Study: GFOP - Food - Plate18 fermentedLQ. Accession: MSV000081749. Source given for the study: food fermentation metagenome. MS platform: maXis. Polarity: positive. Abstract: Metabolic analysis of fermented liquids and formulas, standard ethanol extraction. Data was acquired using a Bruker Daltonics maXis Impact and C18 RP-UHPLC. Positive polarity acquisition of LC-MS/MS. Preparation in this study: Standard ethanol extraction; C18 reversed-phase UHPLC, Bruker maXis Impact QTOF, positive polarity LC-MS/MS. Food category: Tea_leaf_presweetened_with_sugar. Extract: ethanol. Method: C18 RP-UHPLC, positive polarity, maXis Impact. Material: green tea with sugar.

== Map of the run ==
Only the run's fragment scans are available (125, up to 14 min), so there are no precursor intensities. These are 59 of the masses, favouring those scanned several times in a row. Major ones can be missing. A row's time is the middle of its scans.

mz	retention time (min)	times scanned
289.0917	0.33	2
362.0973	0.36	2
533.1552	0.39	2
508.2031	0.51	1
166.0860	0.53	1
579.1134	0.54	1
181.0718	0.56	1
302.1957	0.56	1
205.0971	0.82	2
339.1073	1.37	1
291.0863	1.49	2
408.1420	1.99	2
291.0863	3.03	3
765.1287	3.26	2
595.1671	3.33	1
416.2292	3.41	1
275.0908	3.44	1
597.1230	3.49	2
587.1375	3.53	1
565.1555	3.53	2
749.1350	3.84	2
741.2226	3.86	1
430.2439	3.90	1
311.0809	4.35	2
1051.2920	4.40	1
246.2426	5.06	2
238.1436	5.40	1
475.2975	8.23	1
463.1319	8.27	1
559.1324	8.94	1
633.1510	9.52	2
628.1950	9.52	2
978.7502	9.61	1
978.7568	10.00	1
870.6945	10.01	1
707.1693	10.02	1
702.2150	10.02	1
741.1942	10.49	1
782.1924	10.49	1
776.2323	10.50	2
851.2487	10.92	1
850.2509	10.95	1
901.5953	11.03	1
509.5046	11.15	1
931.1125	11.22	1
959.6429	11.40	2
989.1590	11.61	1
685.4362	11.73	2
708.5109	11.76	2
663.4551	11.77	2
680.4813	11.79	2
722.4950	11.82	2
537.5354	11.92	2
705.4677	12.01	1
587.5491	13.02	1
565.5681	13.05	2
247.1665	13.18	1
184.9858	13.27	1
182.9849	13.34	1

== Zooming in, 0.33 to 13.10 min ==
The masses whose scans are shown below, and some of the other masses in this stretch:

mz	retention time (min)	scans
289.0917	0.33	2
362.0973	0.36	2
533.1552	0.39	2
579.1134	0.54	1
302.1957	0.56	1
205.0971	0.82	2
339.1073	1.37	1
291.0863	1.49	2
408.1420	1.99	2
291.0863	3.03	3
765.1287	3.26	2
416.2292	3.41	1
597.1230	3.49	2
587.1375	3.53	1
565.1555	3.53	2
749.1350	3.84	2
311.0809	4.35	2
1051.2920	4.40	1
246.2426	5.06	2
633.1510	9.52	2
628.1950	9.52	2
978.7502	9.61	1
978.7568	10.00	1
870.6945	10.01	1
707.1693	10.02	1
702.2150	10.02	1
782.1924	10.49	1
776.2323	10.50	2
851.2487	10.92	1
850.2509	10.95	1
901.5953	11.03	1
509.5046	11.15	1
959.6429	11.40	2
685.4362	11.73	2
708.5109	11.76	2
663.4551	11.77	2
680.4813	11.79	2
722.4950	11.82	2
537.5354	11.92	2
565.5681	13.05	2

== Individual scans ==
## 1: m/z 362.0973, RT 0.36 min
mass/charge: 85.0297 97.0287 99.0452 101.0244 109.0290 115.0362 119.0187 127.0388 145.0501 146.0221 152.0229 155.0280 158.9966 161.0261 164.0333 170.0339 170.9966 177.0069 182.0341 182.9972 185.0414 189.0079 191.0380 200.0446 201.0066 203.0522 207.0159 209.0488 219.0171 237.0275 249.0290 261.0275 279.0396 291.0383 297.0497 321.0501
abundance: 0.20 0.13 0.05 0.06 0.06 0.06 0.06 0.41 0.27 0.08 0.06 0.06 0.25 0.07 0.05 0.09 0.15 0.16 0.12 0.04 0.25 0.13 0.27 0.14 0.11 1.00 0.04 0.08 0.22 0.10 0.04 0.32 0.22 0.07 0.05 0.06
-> Mass differences fit C6H10O5 to 200.0446, C6H12O6 to 182.0341. Fragments with one fitting formula: 127.0388 C6H7O3+, 109.0290 C6H5O2+, 97.0287 C5H5O2+.

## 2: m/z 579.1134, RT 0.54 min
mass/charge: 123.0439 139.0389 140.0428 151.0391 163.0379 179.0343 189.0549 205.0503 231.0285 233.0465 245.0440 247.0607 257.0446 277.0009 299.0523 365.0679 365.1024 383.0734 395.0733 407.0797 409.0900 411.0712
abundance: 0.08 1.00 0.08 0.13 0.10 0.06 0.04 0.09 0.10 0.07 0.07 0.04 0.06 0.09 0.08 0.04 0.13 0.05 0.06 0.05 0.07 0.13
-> Best ion formula, uncertain: C29H23O13+.
Peaks: m/z 411.0712 C21H15O9+ (loss of C8H8O4); m/z 365.1024 C21H17O6+; m/z 257.0446 C14H9O5+; m/z 247.0607 C13H11O5+; m/z 245.0440 C13H9O5+; m/z 231.0285 C12H7O5+; m/z 205.0503 C11H9O4+; m/z 189.0549 C11H9O3+; m/z 179.0343 C9H7O4+; m/z 151.0391 C8H7O3+; m/z 139.0389 C7H7O3+; m/z 123.0439 C7H7O2+

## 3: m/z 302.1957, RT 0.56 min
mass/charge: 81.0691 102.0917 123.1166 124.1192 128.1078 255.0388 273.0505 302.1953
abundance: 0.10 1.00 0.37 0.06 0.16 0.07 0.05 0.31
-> Tentatively CC1(C)CC(OC(=O)CCC(=O)O)CC(C)(C)N1CCO (C15H27NO5, [M+H]+).
Peaks: m/z 302.1953 C15H28NO5+ (precursor); m/z 128.1078 C7H14NO+ (loss of C8H14O4); m/z 123.1166 C9H15+ (loss of C6H13NO5); m/z 102.0917 C5H12NO+; m/z 81.0691 C6H9+
Chance of each structure for C15H27NO5 [M+H]+: CC1(C)CC(OC(=O)CCC(=O)O)CC(C)(C)N1CCO, p=0.65; CC1(C)CC(O)CC(C)(C)N1CCOC(=O)CCC(=O)O, p=0.05; CCON1C(C)(C)CC(OC(=O)CCC(=O)O)CC1(C)C, p=0.04; CC(O)N1C(C)(C)CC(OC(=O)CCC(=O)O)CC1(C)C, p=0.03; none of these, p=0.23

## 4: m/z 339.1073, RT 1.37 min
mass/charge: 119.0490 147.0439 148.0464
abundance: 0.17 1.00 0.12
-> Tentatively 4-P-Coumaroylquinic acid, O=C(C=Cc1ccc(O)cc1)OC1C(O)CC(O)(C(=O)O)CC1O or a related isomer (C16H18O8, [M+H]+).
Peaks: m/z 147.0439 C9H7O2+ (loss of C7H12O6); m/z 119.0490 C8H7O+

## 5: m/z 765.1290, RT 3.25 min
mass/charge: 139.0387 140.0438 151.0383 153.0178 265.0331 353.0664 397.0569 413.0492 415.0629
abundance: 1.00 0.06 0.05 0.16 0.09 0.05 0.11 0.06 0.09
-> Best ion formula, uncertain: C36H29O19+.
Peaks: m/z 413.0492 C20H13O10+; m/z 397.0569 C20H13O9+; m/z 353.0664 C19H13O7+; m/z 153.0178 C7H5O4+; m/z 151.0383 C8H7O3+; m/z 139.0387 C7H7O3+

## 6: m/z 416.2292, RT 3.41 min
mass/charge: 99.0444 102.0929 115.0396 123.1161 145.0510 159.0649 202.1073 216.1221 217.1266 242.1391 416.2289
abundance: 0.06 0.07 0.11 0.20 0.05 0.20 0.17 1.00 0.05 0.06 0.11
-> C20H34NO8+; most likely C20H33NO8 as [M+H]+. No structure assigned.

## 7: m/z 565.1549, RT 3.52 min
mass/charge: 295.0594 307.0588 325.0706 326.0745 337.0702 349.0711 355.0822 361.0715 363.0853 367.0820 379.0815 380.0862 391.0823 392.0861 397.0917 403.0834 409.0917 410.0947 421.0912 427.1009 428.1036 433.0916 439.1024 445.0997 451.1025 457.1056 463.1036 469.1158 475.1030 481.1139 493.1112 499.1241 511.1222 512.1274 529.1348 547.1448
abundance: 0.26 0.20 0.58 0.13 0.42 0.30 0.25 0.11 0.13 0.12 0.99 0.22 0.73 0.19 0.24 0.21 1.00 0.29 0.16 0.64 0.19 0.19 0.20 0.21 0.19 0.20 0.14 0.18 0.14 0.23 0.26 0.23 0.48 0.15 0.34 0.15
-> Ion formula C26H29O14+; adduct and structure open. Likely class: Flavonoids.
Peaks: m/z 547.1448 C26H27O13+ (loss of H2O); m/z 529.1348 C26H25O12+ (loss of 2 H2O); m/z 511.1222 C26H23O11+ (loss of 3 H2O); m/z 499.1241 C25H23O11+; m/z 493.1112 C26H21O10+; m/z 481.1139 C25H21O10+; m/z 475.1030 C26H19O9+; m/z 463.1036 C25H19O9+; m/z 451.1025 C24H19O9+; m/z 445.0997 C18H21O13+ (loss of C8H8O); m/z 439.1024 C23H19O9+; m/z 433.0916 C24H17O8+; m/z 427.1009 C22H19O9+ (loss of C4H10O5); m/z 421.0912 C23H17O8+; m/z 397.0917 C21H17O8+ (loss of C5H12O6); m/z 367.0820 C20H15O7+ (loss of C6H14O7); m/z 355.0822 C19H15O7+; m/z 337.0702 C19H13O6+; m/z 325.0706 C18H13O6+; m/z 295.0594 C17H11O5+

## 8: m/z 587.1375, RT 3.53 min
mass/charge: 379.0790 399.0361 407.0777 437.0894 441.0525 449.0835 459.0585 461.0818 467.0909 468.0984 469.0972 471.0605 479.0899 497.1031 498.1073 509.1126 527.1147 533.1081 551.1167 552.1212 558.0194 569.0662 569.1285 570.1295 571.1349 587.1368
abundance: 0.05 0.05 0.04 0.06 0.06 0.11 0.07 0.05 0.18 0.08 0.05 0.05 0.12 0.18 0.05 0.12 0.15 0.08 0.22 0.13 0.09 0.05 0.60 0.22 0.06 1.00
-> Ion formula C26H28NaO14+; adduct and structure open. Another ion of the same compound would help confirm this.

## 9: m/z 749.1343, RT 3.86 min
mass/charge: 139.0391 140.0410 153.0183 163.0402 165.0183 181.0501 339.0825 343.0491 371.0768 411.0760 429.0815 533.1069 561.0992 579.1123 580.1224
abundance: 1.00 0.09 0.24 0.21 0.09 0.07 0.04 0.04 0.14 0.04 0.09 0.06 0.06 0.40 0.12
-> C36H29O18+; most likely C36H28O18 as [M+H]+. No structure assigned.
Peaks: m/z 580.1224 C29H24O13+•; m/z 579.1123 C29H23O13+ (loss of C7H6O5); m/z 533.1069 C28H21O11+; m/z 429.0815 C21H17O10+; m/z 371.0768 C19H15O8+; m/z 181.0501 C9H9O4+; m/z 165.0183 C8H5O4+; m/z 153.0183 C7H5O4+; m/z 139.0391 C7H7O3+

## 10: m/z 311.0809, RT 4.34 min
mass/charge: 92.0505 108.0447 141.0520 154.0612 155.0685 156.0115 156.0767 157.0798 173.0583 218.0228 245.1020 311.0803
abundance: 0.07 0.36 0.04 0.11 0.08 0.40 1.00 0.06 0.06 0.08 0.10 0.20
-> Likely Sulfadimethoxine, COc1cc(NS(=O)(=O)c2ccc(N)cc2)nc(OC)n1 (C12H14N4O4S, [M+H]+). Likely class: Benzene and substituted derivatives.
Peaks: m/z 311.0803 C12H15N4O4S+ (precursor); m/z 218.0228 C6H8N3O4S+ (loss of C6H7N); m/z 156.0767 C6H10N3O2+ (loss of C6H5NO2S); m/z 156.0115 C6H6NO2S+ (loss of C6H9N3O2); m/z 154.0612 C6H8N3O2+ (loss of C6H7NO2S); m/z 108.0447 C6H6NO+; m/z 92.0505 C6H6N+
Chance of each structure for C12H14N4O4S [M+H]+: Sulfadimethoxine, COc1cc(NS(=O)(=O)c2ccc(N)cc2)nc(OC)n1, p=0.79; sulphamoprine, COc1cc(OC)nc(NS(=O)(=O)c2ccc(N)cc2)n1, p=0.09; Sulfadoxine, COc1ncnc(NS(=O)(=O)c2ccc(N)cc2)c1OC, p=0.05; none of these, p=0.07

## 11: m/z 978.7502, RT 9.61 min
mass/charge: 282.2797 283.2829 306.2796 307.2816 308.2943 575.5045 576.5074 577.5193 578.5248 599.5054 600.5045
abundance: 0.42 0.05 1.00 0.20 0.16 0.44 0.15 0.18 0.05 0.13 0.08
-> C57H105NO9P+; most likely C57H104NO9P as [M+H]+. No structure assigned. Likely class: Glycerophospholipids.
Peaks: m/z 599.5054 C39H67O4+; m/z 577.5193 C37H69O4+; m/z 575.5045 C37H67O4+; m/z 308.2943 C20H38NO+; m/z 306.2796 C20H36NO+; m/z 282.2797 C18H36NO+
Chance of each structure for C57H104NO9P [M+H]+: CCCCCC=CCC=CCCCCCCCC(=O)NCCOP(=O)(O)OCC(COC(=O)CCCCCCCCCCCCCCC)OC(=O)CCCCCCCC=CCC=CCCCCC, p=0.45; CCCCCC=CCC=CCCCCCCCC(=O)NCCOP(=O)(O)OCC(COC(=O)CCCCCCCC=CCC=CCCCCC)OC(=O)CCCCCCCCCCCCCCC, p=0.25; none of these, p=0.30

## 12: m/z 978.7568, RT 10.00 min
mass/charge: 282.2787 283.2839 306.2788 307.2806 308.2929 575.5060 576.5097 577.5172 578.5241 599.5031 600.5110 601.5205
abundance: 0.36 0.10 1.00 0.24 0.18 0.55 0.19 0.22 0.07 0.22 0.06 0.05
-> C57H105NO9P+; most likely C57H104NO9P as [M+H]+. No structure assigned. Likely class: Glycerophospholipids.
Peaks: m/z 601.5205 C39H69O4+; m/z 600.5110 C35H71NO4P+; m/z 599.5031 C39H67O4+; m/z 577.5172 C37H69O4+; m/z 306.2788 C20H36NO+; m/z 282.2787 C18H36NO+
Chance of each structure for C57H104NO9P [M+H]+: CCCCCC=CCC=CCCCCCCCC(=O)NCCOP(=O)(O)OCC(COC(=O)CCCCCCCCCCCCCCC)OC(=O)CCCCCCCC=CCC=CCCCCC, p=0.45; CCCCCC=CCC=CCCCCCCCC(=O)NCCOP(=O)(O)OCC(COC(=O)CCCCCCCC=CCC=CCCCCC)OC(=O)CCCCCCCCCCCCCCC, p=0.25; none of these, p=0.30

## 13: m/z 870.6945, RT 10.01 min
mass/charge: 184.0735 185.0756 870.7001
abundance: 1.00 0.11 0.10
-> Level 3: PC 42:2 | C50H96NO8P | [M+H]+. Only the total of carbons and double bonds is known.
Peaks: m/z 870.7001 C50H97NO8P+ (precursor); m/z 184.0735 C5H15NO4P+

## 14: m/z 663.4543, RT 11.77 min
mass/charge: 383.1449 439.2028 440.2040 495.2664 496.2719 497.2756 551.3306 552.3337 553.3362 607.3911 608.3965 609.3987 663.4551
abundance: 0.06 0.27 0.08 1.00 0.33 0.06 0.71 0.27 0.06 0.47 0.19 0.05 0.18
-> Tris(2,4-di-tert-butylphenyl)phosphate, C42H63O4P, [M+H]+, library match (level 2). SMILES CC(C)(C)c1ccc(OP(=O)(Oc2ccc(C(C)(C)C)cc2C(C)(C)C)Oc2ccc(C(C)(C)C)cc2C(C)(C)C)c(C(C)(C)C)c1.
Peaks: m/z 663.4551 C42H64O4P+ (precursor); m/z 607.3911 C38H56O4P+ (loss of C4H8); m/z 551.3306 C34H48O4P+ (loss of C8H16); m/z 495.2664 C30H40O4P+ (loss of C12H24); m/z 439.2028 C26H32O4P+

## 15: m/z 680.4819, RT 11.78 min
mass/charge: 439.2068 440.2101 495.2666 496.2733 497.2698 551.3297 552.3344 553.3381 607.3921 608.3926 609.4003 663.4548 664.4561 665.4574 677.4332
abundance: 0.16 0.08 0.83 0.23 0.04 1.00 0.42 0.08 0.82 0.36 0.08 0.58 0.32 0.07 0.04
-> Elutes with scan 14, and together they fit one molecule, C42H63O4P, as [M+H]+ there and [M+NH4]+ here. Likely Tris(2,4-di-tert-butylphenyl)phosphate, CC(C)(C)c1ccc(OP(=O)(Oc2ccc(C(C)(C)C)cc2C(C)(C)C)Oc2ccc(C(C)(C)C)cc2C(C)(C)C)c(C(C)(C)C)c1 (C42H63O4P, [M+NH4]+). Likely class: Organic phosphoric acids and derivatives.
Peaks: m/z 663.4548 C42H64O4P+ (loss of NH3); m/z 607.3921 C38H56O4P+ (loss of C4H11N); m/z 551.3297 C34H48O4P+ (loss of C8H19N); m/z 496.2733 C30H41O4P+•; m/z 495.2666 C30H40O4P+ (loss of C12H27N)
Chance of each structure for C42H63O4P [M+NH4]+: Tris(2,4-di-tert-butylphenyl)phosphate, CC(C)(C)c1ccc(OP(=O)(Oc2ccc(C(C)(C)C)cc2C(C)(C)C)Oc2ccc(C(C)(C)C)cc2C(C)(C)C)c(C(C)(C)C)c1, p=0.80; none of these, p=0.20

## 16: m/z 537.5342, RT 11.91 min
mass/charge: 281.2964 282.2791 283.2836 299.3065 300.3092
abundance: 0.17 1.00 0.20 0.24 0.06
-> Tentatively N-[2-(hexadecanoylamino)ethyl]hexadecanamide, CCCCCCCCCCCCCCCC(=O)NCCNC(=O)CCCCCCCCCCCCCCC or a related isomer (C34H68N2O2, [M+H]+). Likely class: Fatty Acyls.
Peaks: m/z 299.3065 C18H39N2O+; m/z 282.2791 C18H36NO+; m/z 281.2964 C18H37N2+

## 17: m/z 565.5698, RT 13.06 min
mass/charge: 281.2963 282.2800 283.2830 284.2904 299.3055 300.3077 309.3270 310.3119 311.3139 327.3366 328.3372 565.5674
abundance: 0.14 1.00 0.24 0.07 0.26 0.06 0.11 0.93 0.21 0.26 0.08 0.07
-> [M+H]+ of C36H72N2O2; probably N-[2-(hexadecanoylamino)ethyl]octadecanamide, CCCCCCCCCCCCCCCCCC(=O)NCCNC(=O)CCCCCCCCCCCCCCC or a near isomer. Likely class: Fatty Acyls.
Peaks: m/z 565.5674 C36H73N2O2+ (precursor); m/z 327.3366 C20H43N2O+; m/z 309.3270 C20H41N2+; m/z 299.3055 C18H39N2O+; m/z 282.2800 C18H36NO+; m/z 281.2963 C18H37N2+

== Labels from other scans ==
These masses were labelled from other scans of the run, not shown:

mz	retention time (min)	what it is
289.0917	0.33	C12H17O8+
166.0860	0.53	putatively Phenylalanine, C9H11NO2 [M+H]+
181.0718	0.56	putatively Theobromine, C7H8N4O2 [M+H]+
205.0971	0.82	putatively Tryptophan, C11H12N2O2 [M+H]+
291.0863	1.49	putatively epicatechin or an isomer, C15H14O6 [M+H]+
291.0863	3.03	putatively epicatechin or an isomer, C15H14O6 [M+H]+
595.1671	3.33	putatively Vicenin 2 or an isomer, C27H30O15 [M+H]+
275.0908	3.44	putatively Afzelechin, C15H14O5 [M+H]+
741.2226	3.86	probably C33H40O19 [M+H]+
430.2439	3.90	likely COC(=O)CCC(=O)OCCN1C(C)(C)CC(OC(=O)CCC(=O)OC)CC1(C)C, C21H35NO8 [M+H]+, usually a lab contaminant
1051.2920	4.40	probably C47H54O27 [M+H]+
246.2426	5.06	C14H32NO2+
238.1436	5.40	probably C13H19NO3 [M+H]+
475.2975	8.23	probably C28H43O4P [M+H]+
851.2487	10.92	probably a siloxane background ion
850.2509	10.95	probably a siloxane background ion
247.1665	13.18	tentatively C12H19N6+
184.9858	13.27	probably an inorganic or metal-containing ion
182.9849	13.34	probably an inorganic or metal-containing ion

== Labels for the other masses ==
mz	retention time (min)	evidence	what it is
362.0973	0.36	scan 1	unknown
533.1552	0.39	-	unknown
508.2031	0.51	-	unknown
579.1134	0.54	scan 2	tentatively C29H23O13+
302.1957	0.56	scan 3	tentatively CC1(C)CC(OC(=O)CCC(=O)O)CC(C)(C)N1CCO, C15H27NO5 [M+H]+, usually a lab contaminant
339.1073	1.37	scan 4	tentatively 4-P-Coumaroylquinic acid or an isomer, C16H18O8 [M+H]+
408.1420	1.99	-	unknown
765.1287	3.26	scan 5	tentatively C36H29O19+
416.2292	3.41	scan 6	probably C20H33NO8 [M+H]+
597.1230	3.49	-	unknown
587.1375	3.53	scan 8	probably C26H28NaO14+
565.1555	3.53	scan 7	C26H29O14+
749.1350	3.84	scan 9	probably C36H28O18 [M+H]+
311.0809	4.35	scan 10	likely Sulfadimethoxine, C12H14N4O4S [M+H]+, often an added standard
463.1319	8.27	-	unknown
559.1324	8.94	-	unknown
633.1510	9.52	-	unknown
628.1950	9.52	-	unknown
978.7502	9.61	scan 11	probably C57H104NO9P [M+H]+
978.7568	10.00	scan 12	probably C57H104NO9P [M+H]+
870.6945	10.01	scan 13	PC 42:2, C50H96NO8P [M+H]+
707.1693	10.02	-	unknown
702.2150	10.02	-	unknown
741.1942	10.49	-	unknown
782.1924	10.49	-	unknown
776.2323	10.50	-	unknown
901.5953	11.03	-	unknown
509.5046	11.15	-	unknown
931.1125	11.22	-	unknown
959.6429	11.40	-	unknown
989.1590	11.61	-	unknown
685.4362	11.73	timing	probably [M+Na]+ of the molecule that gives 663.4551 (putatively Tris(2,4-di-tert-butylphenyl)phosphate), usually a lab contaminant
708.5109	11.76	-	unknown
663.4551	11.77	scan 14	putatively Tris(2,4-di-tert-butylphenyl)phosphate, C42H63O4P [M+H]+, usually a lab contaminant
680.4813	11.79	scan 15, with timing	probably [M+NH4]+ of the molecule that gives 663.4551 (putatively Tris(2,4-di-tert-butylphenyl)phosphate), usually a lab contaminant
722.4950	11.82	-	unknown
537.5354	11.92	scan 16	tentatively N-[2-(hexadecanoylamino)ethyl]hexadecanamide or an isomer, C34H68N2O2 [M+H]+, usually a lab contaminant
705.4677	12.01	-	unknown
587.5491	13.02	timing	probably [M+Na]+ of the molecule that gives 565.5681 (likely N-[2-(hexadecanoylamino)ethyl]octadecanamide or an isomer), usually a lab contaminant
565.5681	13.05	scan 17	likely N-[2-(hexadecanoylamino)ethyl]octadecanamide or an isomer, C36H72N2O2 [M+H]+, usually a lab contaminant

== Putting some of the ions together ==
- At 11.77 min, 3 masses probably come from one molecule, putatively Tris(2,4-di-tert-butylphenyl)phosphate (C42H63O4P), usually a lab contaminant: 663.4551 [M+H]+, 685.4362 [M+Na]+ and 680.4813 [M+NH4]+.
- At 13.05 min, 2 masses probably come from one molecule, likely N-[2-(hexadecanoylamino)ethyl]octadecanamide or an isomer (C36H72N2O2), usually a lab contaminant: 565.5681 [M+H]+ and 587.5491 [M+Na]+.